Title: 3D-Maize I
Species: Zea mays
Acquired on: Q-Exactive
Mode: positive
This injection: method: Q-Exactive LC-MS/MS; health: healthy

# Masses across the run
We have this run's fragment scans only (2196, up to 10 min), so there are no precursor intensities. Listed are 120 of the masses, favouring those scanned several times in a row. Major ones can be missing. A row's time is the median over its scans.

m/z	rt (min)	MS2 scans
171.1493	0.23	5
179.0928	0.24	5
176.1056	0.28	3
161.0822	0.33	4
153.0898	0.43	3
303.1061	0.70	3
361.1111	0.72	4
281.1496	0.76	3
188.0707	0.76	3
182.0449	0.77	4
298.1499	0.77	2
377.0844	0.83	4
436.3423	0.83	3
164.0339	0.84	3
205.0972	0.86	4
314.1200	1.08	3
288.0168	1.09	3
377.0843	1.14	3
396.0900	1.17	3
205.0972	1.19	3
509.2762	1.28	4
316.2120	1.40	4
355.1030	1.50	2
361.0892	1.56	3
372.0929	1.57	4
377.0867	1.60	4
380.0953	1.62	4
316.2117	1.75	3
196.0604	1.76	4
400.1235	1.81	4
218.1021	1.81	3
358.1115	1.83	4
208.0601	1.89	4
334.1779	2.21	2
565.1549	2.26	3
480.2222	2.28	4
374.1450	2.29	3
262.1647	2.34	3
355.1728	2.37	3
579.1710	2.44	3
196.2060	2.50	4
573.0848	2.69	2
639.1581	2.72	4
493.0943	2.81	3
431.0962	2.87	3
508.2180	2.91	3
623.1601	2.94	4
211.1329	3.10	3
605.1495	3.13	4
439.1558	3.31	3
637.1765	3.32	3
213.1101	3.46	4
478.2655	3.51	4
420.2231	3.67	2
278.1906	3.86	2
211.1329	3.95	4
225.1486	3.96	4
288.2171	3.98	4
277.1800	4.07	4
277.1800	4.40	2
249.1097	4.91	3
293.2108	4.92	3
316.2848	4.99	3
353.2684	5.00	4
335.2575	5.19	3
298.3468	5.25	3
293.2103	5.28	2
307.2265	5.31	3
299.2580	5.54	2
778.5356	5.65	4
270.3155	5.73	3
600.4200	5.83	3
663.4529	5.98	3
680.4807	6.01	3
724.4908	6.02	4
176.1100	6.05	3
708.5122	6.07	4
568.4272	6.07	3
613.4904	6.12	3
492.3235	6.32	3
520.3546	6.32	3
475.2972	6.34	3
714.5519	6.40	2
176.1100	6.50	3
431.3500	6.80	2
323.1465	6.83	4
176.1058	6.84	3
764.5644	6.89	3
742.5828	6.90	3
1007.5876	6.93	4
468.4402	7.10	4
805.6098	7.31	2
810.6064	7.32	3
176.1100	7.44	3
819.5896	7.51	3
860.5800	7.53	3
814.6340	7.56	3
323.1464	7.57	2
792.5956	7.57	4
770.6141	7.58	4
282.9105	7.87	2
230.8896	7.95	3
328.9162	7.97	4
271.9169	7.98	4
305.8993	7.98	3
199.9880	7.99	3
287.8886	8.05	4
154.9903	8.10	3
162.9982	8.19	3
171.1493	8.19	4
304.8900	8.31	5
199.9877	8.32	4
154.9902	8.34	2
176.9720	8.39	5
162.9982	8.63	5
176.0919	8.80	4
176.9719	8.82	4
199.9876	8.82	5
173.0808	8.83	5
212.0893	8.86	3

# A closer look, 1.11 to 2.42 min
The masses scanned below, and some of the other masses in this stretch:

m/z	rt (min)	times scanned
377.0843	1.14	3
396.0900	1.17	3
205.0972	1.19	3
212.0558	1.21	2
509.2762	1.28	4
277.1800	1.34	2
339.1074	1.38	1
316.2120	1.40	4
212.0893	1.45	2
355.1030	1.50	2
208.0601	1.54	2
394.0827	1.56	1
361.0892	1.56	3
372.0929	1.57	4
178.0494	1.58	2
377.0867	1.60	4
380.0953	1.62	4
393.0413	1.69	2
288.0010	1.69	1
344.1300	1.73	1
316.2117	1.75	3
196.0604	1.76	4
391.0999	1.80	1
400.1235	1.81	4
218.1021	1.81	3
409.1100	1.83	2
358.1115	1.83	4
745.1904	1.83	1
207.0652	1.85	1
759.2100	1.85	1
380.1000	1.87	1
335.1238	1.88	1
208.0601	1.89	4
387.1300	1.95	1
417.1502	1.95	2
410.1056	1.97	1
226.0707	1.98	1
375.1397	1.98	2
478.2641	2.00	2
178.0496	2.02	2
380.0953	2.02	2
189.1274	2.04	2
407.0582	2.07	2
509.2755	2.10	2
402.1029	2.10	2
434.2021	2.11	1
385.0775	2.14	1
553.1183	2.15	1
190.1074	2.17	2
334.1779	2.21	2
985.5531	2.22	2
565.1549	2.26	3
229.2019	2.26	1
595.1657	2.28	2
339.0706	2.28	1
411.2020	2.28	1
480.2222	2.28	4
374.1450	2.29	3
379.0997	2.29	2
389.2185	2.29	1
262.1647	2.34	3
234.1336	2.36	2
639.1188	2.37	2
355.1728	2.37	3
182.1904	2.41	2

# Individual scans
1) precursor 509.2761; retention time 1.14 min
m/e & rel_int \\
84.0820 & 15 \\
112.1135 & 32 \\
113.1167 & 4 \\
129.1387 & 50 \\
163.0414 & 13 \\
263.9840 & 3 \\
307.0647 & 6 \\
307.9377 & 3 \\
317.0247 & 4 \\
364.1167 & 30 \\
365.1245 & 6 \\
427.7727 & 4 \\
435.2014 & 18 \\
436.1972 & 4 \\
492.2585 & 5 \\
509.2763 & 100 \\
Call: C28H37N4O5+; most likely C28H36N4O5 as [M+H]+. No structure assigned. This scan alone may not settle the call.
Peak assignments:
84.0820 = C5H10N+
129.1387 = C7H17N2+
364.1167 = C19H16N4O4+•
365.1245 = C19H17N4O4+
509.2763 = C28H37N4O5+ (precursor)

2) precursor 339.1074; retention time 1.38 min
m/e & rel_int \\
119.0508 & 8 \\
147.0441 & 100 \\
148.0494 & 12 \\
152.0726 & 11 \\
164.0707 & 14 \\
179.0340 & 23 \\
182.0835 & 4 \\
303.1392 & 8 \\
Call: Tentatively 4-P-Coumaroylquinic acid, O=C(C=Cc1ccc(O)cc1)OC1C(O)CC(O)(C(=O)O)CC1O or a related isomer (C16H18O8, [M+H]+). Another ion of the same compound would help confirm this.
Peak assignments:
147.0441 = C9H7O2+
179.0340 = C9H7O4+

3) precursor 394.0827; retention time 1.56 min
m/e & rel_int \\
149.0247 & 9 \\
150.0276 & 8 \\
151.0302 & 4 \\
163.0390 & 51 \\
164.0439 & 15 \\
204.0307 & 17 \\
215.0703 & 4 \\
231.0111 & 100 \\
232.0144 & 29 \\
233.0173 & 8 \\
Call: Formula candidates: C18H17N3NaO4S+ 0.11. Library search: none.

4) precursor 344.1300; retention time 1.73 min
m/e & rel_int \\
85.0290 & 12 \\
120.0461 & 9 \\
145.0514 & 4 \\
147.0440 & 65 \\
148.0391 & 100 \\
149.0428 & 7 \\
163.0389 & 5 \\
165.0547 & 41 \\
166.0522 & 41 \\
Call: By mass alone: 85.0290 C4H5O2+. Formula candidates: C19H19FNO4+ 0.24. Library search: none.

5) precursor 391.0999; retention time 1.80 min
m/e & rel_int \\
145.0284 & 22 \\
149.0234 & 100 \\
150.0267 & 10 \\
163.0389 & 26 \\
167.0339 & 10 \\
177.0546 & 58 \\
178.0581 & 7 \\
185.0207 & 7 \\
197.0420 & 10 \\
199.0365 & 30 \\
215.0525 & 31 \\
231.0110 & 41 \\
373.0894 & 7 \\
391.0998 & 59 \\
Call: [M+Na]+ of C17H20O9: 3-O-Feruloylquinic acid, COc1cc(C=CC(=O)OC2CC(O)(C(=O)O)CC(O)C2O)ccc1O, or an isomer much like it. Likely class: Organooxygen compounds.
Possible structures for C17H20O9 [M+Na]+ (probability):
36% 3-O-Feruloylquinic acid, COc1cc(C=CC(=O)OC2CC(O)(C(=O)O)CC(O)C2O)ccc1O
9% 4-Feruloylquinic acid, COc1cc(C=CC(=O)OC2C(O)CC(O)(C(=O)O)CC2O)ccc1O
4% COc1ccc(C=CC(=O)OC2C(O)CC(O)(C(=O)O)CC2O)cc1O
3% COc1ccc(C=CC(=O)OC2CC(O)(C(=O)O)CC(O)C2O)cc1O
48% not listed
Peak assignments:
145.0284 = C9H5O2+
149.0234 = C8H5O3+
163.0389 = C9H7O3+
167.0339 = C8H7O4+
177.0546 = C10H9O3+
185.0207 = C9H6NaO3+
197.0420 = C7H10NaO5+
199.0365 = C10H8NaO3+
215.0525 = C7H12NaO6+
231.0110 = C6H8NaO8+
373.0894 = C17H18NaO8+ (loss of H2O)
391.0998 = C17H20NaO9+ (precursor)

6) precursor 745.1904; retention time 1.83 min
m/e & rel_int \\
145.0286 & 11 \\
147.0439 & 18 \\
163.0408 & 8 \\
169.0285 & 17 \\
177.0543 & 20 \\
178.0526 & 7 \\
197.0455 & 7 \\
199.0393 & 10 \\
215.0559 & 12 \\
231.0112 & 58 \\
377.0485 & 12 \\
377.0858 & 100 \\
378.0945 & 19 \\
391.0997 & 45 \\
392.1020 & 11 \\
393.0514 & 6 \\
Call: Best ion formula, uncertain: C33H38NaO18+. This scan alone may not settle the call.
Peak assignments:
145.0286 = C9H5O2+
147.0439 = C9H7O2+
177.0543 = C10H9O3+
197.0455 = C9H9O5+
199.0393 = C12H7O3+
215.0559 = C9H11O6+
231.0112 = C6H8NaO8+
377.0485 = C15H14NaO10+
391.0997 = C17H20NaO9+

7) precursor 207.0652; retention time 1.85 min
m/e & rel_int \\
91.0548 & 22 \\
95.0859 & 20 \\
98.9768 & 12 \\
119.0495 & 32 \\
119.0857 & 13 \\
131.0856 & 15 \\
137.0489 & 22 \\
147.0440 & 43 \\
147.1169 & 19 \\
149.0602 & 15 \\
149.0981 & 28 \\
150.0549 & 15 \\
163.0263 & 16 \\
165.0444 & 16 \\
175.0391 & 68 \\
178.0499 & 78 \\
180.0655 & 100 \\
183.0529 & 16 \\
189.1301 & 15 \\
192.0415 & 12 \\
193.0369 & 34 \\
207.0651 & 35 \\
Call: Best ion formula, uncertain: C11H11O4+. Possibly formed in the source. Some main peaks are unassigned, so the spectrum may be mixed.

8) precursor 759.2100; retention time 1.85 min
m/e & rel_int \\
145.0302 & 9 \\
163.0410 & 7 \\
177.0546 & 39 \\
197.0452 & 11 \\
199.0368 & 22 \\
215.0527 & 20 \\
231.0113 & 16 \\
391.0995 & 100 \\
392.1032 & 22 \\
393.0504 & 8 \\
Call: Appears at about the same time as scan 5, and together they fit one molecule, C17H20O9, as [M+Na]+ there and [2M+Na]+ here. That would make the ion C34H40NaO18+.
Peak assignments:
177.0546 = C10H9O3+
197.0452 = C9H9O5+
199.0368 = C10H8NaO3+
215.0527 = C7H12NaO6+
231.0113 = C6H8NaO8+

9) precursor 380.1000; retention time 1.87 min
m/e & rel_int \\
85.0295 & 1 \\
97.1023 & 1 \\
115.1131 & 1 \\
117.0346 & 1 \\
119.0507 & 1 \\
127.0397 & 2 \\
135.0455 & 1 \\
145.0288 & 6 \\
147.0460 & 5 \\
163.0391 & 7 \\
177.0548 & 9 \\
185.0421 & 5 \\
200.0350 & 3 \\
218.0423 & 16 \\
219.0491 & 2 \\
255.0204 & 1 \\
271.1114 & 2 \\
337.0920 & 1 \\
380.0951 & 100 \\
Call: By mass alone: 127.0397 C6H7O3+, 97.1023 C7H13+. Formula: undetermined. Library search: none.

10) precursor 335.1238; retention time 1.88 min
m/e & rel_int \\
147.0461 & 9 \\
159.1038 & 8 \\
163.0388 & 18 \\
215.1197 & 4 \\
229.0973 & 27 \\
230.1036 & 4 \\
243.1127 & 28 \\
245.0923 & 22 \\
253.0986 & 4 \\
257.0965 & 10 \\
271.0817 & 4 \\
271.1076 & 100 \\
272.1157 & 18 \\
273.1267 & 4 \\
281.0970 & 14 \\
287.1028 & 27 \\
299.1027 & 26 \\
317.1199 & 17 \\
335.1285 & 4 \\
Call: Ion formula C16H19N2O6+; adduct and structure open.
Peak assignments:
163.0388 = C9H7O3+
229.0973 = C13H13N2O2+
243.1127 = C14H15N2O2+ (loss of C2H4O4)
245.0923 = C13H13N2O3+ (loss of C3H6O3)
253.0986 = C15H13N2O2+
271.1076 = C15H15N2O3+ (loss of CH2O2 + H2O)
272.1157 = C15H16N2O3+•
287.1028 = C15H15N2O4+ (loss of CH4O2)
299.1027 = C16H15N2O4+ (loss of 2 H2O)
335.1285 = C16H19N2O6+ (precursor)

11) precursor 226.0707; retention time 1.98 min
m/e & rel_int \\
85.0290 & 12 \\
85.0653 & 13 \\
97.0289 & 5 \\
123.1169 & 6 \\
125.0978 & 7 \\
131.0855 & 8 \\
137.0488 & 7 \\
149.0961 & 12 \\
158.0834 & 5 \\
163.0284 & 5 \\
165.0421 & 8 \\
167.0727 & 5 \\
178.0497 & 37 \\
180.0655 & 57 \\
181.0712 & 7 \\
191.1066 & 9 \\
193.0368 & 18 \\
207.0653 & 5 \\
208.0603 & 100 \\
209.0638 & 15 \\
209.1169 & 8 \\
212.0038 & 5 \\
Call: C10H12NO5+; most likely C10H11NO5 as [M+H]+. No structure assigned.
Possible structures for C10H11NO5 [M+H]+ (probability):
35% HM2BOA, COc1ccc2c(c1OC)OC(O)C(=O)N2
6% COc1c(CO)ccc2c1OC(O)C(=O)N2
5% 7-amino-3-hydroxy-4,6-dimethoxy-3H-2-benzofuran-1-one, COc1cc(OC)c2c(c1N)C(=O)OC2O
54% not listed
Peak assignments:
85.0290 = C4H5O2+
85.0653 = C5H9O+
97.0289 = C5H5O2+
178.0497 = C9H8NO3+ (loss of CH4O2)
180.0655 = C9H10NO3+ (loss of CH2O2)
193.0368 = C9H7NO4+•
208.0603 = C10H10NO4+ (loss of H2O)

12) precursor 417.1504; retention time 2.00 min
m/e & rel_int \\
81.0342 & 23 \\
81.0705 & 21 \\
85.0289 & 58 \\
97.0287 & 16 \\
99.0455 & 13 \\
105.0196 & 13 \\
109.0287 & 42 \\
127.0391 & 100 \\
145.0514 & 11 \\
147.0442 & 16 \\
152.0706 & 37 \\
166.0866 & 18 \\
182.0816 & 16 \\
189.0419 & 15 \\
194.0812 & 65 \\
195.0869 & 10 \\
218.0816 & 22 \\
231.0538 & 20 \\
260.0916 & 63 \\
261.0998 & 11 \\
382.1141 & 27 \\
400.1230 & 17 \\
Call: C17H25N2O10+; most likely C17H21NO10 as [M+NH4]+. No structure assigned.
Possible structures for C17H21NO10 [M+NH4]+ (probability):
12% O=C(O)CC(=O)OCC1OC(N2C(=O)C3CC=CCC3C2=O)C(O)C(O)C1O (in silico)
88% not listed
Peak assignments:
81.0342 = C5H5O+
81.0705 = C6H9+
85.0289 = C4H5O2+
97.0287 = C5H5O2+
109.0287 = C6H5O2+
127.0391 = C6H7O3+
147.0442 = C9H7O2+
152.0706 = C8H10NO2+
166.0866 = C9H12NO2+
182.0816 = C9H12NO3+
189.0419 = C10H7NO3+•
194.0812 = C10H12NO3+
218.0816 = C12H12NO3+
260.0916 = C14H14NO4+
261.0998 = C14H15NO4+•
382.1141 = C17H20NO9+ (loss of H2O + NH3)
400.1230 = C17H22NO10+ (loss of NH3)

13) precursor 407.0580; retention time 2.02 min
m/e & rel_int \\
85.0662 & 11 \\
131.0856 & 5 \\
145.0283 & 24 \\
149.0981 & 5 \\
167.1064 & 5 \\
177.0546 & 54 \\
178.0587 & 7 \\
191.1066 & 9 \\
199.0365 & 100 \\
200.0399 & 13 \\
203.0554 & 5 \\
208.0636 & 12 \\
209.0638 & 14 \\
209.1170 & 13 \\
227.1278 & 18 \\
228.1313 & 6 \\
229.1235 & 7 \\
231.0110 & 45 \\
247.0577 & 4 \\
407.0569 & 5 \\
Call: Tentatively 2-Feruloylhydroxycitric acid, COc1cc(C=CC(=O)OC(C(=O)O)C(O)(CC(=O)O)C(=O)O)ccc1O or a related isomer (C16H16O11, [M+Na]+).
Possible structures for C16H16O11 [M+Na]+ (probability):
38% 2-Feruloylhydroxycitric acid, COc1cc(C=CC(=O)OC(C(=O)O)C(O)(CC(=O)O)C(=O)O)ccc1O
62% not listed
Peak assignments:
131.0856 = C10H11+
145.0283 = C9H5O2+
177.0546 = C10H9O3+
191.1066 = C12H15O2+
199.0365 = C10H8NaO3+
203.0554 = C8H11O6+
231.0110 = C6H8NaO8+
247.0577 = C11H12NaO5+
407.0569 = C16H16NaO11+ (precursor)

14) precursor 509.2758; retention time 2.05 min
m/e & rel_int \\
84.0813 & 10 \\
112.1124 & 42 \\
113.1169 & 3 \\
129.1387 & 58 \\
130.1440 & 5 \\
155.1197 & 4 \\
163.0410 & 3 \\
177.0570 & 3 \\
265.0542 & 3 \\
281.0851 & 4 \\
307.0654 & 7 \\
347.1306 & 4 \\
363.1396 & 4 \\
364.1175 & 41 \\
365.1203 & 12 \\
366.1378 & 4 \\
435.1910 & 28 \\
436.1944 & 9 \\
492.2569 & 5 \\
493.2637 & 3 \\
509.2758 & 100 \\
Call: C28H37N4O5+; most likely C28H36N4O5 as [M+H]+. No structure assigned.
Peak assignments:
84.0813 = C5H10N+
112.1124 = C7H14N+
129.1387 = C7H17N2+
435.1910 = C25H27N2O5+ (loss of C3H10N2)
509.2758 = C28H37N4O5+ (precursor)

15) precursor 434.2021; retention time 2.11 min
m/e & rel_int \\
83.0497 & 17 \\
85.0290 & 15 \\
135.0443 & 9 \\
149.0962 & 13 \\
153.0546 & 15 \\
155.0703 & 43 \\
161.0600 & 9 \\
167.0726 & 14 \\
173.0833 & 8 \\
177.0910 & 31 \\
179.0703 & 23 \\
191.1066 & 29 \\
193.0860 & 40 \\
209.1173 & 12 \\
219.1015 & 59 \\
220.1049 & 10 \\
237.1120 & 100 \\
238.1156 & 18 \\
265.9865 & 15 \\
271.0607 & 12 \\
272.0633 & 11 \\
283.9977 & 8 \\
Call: C19H32NO10+; most likely C19H28O10 as [M+NH4]+. No structure assigned.
Peak assignments:
83.0497 = C5H7O+
85.0290 = C4H5O2+
135.0443 = C8H7O2+
149.0962 = C10H13O+
153.0546 = C8H9O3+
155.0703 = C8H11O3+
161.0600 = C10H9O2+
167.0726 = C12H9N+•
177.0910 = C11H13O2+
179.0703 = C10H11O3+
191.1066 = C12H15O2+
193.0860 = C11H13O3+
209.1173 = C12H17O3+
219.1015 = C13H15O3+
237.1120 = C13H17O4+
272.0633 = C7H14NO10+

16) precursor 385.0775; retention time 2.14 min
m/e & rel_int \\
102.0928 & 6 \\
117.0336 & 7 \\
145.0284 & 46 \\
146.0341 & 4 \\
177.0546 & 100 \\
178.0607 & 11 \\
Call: Elutes with scan 13, and the two masses fit one molecule, C16H16O11, as [M+Na]+ there and [M+H]+ here. So this ion is probably C16H17O11+.
Peak assignments:
117.0336 = C8H5O+
145.0284 = C9H5O2+
177.0546 = C10H9O3+

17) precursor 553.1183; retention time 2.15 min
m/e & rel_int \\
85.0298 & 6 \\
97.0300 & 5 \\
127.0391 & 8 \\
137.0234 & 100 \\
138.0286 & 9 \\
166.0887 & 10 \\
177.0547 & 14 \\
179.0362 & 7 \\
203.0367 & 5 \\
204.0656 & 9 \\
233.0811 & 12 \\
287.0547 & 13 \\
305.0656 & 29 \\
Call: C24H25O15+; most likely C24H24O15 as [M+H]+. No structure assigned.
Possible structures for C24H24O15 [M+H]+ (probability):
11% O=C(O)CC(=O)OCC1OC(OC2=C(c3cc(O)c(O)c(O)c3)OC3C=C(O)C=C(O)C3=C2)C(O)C(O)C1O
3% O=C(CC(=O)OC1OC(CO)C(O)C(O)C1O)OC1=C(c2ccc(O)c(O)c2)OC2C=C(O)C=C(O)C2C1=O
86% not listed
Peak assignments:
127.0391 = C6H7O3+
137.0234 = C7H5O3+
177.0547 = C10H9O3+
233.0811 = C13H13O4+
287.0547 = C15H11O6+
305.0656 = C15H13O7+

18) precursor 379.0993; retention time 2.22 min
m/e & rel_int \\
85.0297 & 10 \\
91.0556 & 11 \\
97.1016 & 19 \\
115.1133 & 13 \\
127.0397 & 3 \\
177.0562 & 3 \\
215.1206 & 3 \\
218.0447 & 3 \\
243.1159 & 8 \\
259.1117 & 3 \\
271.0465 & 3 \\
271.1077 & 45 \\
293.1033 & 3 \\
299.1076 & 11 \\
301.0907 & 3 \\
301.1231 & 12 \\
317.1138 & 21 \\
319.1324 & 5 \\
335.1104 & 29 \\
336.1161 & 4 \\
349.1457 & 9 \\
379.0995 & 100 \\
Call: Best ion formula, uncertain: C16H20NaO9+.

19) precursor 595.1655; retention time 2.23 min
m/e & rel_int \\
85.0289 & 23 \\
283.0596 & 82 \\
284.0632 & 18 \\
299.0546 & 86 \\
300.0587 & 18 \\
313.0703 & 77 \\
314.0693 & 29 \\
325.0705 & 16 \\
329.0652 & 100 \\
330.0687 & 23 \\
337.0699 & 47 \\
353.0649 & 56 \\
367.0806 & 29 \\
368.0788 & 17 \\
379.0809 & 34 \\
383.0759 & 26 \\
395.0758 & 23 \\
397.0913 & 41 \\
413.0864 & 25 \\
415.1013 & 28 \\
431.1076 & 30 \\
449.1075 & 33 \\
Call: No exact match. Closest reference: Neoeriocitrin, CC1OC(OC2C(Oc3cc(O)c4c(c3)OC(c3ccc(O)c(O)c3)CC4=O)OC(CO)C(O)C2O)C(O)C(O)C1O ([M+H-H2O]+ 579.1708), shifted by +15.9949 (+O). Ion formula C27H31O15+. The scaffold is a hypothesis.
Peak assignments:
85.0289 = C4H5O2+
283.0596 = C16H11O5+
299.0546 = C16H11O6+
313.0703 = C17H13O6+
325.0705 = C18H13O6+
329.0652 = C17H13O7+
337.0699 = C19H13O6+
353.0649 = C19H13O7+
367.0806 = C20H15O7+
383.0759 = C20H15O8+
397.0913 = C21H17O8+
413.0864 = C21H17O9+
449.1075 = C21H21O11+

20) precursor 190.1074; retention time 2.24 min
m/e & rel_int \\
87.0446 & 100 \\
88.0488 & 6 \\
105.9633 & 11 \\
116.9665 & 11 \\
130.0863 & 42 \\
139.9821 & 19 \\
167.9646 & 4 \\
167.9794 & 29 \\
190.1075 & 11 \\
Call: Best ion formula, uncertain: C8H16NO4+. This scan alone may not settle the call.
Peak assignments:
87.0446 = C4H7O2+
130.0863 = C6H12NO2+ (loss of C2H4O2)
190.1075 = C8H16NO4+ (precursor)

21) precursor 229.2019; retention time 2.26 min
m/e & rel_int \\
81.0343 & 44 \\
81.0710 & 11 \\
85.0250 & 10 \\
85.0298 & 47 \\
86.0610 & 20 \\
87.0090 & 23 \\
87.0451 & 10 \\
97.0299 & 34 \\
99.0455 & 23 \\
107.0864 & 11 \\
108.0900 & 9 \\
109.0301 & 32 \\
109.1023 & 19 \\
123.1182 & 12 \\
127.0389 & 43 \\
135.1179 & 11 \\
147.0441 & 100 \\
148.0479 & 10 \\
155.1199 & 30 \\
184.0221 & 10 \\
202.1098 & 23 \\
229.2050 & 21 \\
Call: Ion formula C11H25N4O+; adduct and structure open. This scan alone may not settle the call. Some main peaks are unassigned, so the spectrum may be mixed.

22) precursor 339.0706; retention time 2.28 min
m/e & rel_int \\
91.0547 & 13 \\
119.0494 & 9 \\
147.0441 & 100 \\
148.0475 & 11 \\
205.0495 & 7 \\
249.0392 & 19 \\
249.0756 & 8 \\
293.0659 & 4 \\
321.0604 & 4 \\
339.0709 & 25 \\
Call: C15H15O9+; most likely C15H14O9 as [M+H]+. No structure assigned.
Peak assignments:
91.0547 = C7H7+
119.0494 = C8H7O+
147.0441 = C9H7O2+
205.0495 = C11H9O4+
249.0392 = C12H9O6+ (loss of C3H6O3)
249.0756 = C13H13O5+ (loss of C2H2O4)
293.0659 = C14H13O7+ (loss of CH2O2)
321.0604 = C15H13O8+ (loss of H2O)
339.0709 = C15H15O9+ (precursor)

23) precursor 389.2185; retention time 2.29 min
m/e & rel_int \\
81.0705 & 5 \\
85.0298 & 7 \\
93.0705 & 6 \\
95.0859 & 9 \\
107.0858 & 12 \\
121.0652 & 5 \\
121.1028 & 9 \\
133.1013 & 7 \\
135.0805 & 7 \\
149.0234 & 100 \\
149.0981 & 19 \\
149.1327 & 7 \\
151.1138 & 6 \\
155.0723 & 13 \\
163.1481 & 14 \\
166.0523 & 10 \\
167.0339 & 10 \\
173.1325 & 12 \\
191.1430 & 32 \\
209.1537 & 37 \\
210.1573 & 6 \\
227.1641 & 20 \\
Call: C19H33O8+; most likely C19H32O8 as [M+H]+. No structure assigned.
Peak assignments:
81.0705 = C6H9+
93.0705 = C7H9+
95.0859 = C7H11+
107.0858 = C8H11+
121.0652 = C8H9O+
133.1013 = C10H13+
135.0805 = C9H11O+
149.0234 = C8H5O3+
149.1327 = C11H17+
163.1481 = C12H19+
167.0339 = C8H7O4+
173.1325 = C13H17+
191.1430 = C13H19O+
209.1537 = C13H21O2+
227.1641 = C13H23O3+

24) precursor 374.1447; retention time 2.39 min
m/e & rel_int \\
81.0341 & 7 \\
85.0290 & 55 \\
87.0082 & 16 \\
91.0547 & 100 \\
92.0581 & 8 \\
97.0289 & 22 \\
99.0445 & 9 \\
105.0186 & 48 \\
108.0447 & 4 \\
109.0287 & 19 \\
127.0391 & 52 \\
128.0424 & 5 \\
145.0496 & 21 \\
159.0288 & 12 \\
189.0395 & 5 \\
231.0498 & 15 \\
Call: Ion formula C16H24NO9+; adduct and structure open. Likely class: Organooxygen compounds.
Peak assignments:
81.0341 = C5H5O+
85.0290 = C4H5O2+
87.0082 = C3H3O3+
91.0547 = C7H7+
97.0289 = C5H5O2+
99.0445 = C5H7O2+
105.0186 = C3H5O4+
109.0287 = C6H5O2+
127.0391 = C6H7O3+
145.0496 = C6H9O4+
159.0288 = C6H7O5+
189.0395 = C7H9O6+
231.0498 = C9H11O7+

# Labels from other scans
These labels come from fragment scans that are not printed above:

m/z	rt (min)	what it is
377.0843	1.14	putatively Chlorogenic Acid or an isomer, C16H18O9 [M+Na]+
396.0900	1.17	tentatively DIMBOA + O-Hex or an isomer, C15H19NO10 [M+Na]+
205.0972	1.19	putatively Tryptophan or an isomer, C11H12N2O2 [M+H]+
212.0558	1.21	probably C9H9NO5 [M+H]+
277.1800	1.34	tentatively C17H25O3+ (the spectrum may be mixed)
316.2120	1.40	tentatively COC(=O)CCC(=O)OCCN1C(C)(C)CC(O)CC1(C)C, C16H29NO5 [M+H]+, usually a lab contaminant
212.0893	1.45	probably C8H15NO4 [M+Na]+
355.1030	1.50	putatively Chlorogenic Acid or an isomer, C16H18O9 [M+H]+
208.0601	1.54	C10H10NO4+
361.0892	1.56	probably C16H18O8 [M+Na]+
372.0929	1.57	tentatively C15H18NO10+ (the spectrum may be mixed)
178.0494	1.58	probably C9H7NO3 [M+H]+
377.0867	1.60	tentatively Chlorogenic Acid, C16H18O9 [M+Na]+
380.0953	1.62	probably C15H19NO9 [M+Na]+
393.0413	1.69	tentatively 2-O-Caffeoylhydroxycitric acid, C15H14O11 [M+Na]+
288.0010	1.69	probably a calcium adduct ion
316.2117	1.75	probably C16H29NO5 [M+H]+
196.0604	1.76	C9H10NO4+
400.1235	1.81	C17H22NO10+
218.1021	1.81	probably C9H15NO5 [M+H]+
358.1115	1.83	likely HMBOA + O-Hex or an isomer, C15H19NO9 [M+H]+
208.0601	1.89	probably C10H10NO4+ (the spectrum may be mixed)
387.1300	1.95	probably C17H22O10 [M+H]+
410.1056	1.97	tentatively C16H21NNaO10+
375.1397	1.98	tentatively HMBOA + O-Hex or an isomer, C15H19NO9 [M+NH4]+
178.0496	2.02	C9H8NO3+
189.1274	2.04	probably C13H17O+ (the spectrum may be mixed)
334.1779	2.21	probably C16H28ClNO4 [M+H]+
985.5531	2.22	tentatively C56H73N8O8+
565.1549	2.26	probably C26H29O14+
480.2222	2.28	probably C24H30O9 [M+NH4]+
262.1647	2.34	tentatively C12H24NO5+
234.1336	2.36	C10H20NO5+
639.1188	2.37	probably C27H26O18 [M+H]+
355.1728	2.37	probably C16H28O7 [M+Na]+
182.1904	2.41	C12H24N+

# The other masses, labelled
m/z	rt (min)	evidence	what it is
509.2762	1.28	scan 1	probably C28H36N4O5 [M+H]+
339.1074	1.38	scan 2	tentatively 4-P-Coumaroylquinic acid or an isomer, C16H18O8 [M+H]+
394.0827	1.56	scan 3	unknown
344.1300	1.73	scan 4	unknown
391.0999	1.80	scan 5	3-O-Feruloylquinic acid or an isomer, C17H20O9 [M+Na]+
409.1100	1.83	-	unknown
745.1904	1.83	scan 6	tentatively C33H38NaO18+
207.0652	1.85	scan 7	tentatively C11H11O4+ (the spectrum may be mixed)
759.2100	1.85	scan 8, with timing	probably [2M+Na]+ of the molecule that gives 391.0999 (3-O-Feruloylquinic acid or an isomer)
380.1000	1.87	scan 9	unknown
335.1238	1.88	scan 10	C16H19N2O6+
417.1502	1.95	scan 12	probably C17H21NO10 [M+NH4]+
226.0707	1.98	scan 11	probably C10H11NO5 [M+H]+
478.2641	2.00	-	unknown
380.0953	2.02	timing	probably [M+Na]+ of the molecule that gives 375.1397 (tentatively HMBOA + O-Hex or an isomer)
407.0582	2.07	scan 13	tentatively 2-Feruloylhydroxycitric acid or an isomer, C16H16O11 [M+Na]+
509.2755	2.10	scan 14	probably C28H36N4O5 [M+H]+
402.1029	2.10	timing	probably [M+NH4]+ of the molecule that gives 407.0582 (tentatively 2-Feruloylhydroxycitric acid or an isomer)
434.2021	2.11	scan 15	probably C19H28O10 [M+NH4]+
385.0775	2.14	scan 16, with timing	probably [M+H]+ of the molecule that gives 407.0582 (tentatively 2-Feruloylhydroxycitric acid or an isomer)
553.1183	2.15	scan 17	probably C24H24O15 [M+H]+
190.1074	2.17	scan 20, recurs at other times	tentatively C8H16NO4+ (perhaps background, or a peak's tail)
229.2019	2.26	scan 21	probably C11H25N4O+ (the spectrum may be mixed)
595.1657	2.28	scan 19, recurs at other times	C27H31O15+ (perhaps background, or a peak's tail)
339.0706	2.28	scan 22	probably C15H14O9 [M+H]+
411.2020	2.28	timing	probably [M+Na]+ of the molecule that gives 389.2185 (C19H32O8)
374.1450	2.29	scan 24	C16H24NO9+
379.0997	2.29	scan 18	tentatively C16H20NaO9+
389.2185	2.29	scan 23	probably C19H32O8 [M+H]+

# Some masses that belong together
- At 1.80 min, 2 masses probably come from one molecule, 3-O-Feruloylquinic acid or an isomer (C17H20O9): 391.0999 [M+Na]+ and 759.2100 [2M+Na]+.
- At 1.98 min, 2 masses probably come from one molecule, tentatively HMBOA + O-Hex or an isomer (C15H19NO9): 375.1397 [M+NH4]+ and 380.0953 [M+Na]+.
- At 2.07 min, 3 masses probably come from one molecule, tentatively 2-Feruloylhydroxycitric acid or an isomer (C16H16O11): 407.0582 [M+Na]+, 385.0775 [M+H]+ and 402.1029 [M+NH4]+.
- At 2.29 min, 2 masses probably come from one molecule, C19H32O8: 389.2185 [M+H]+ and 411.2020 [M+Na]+.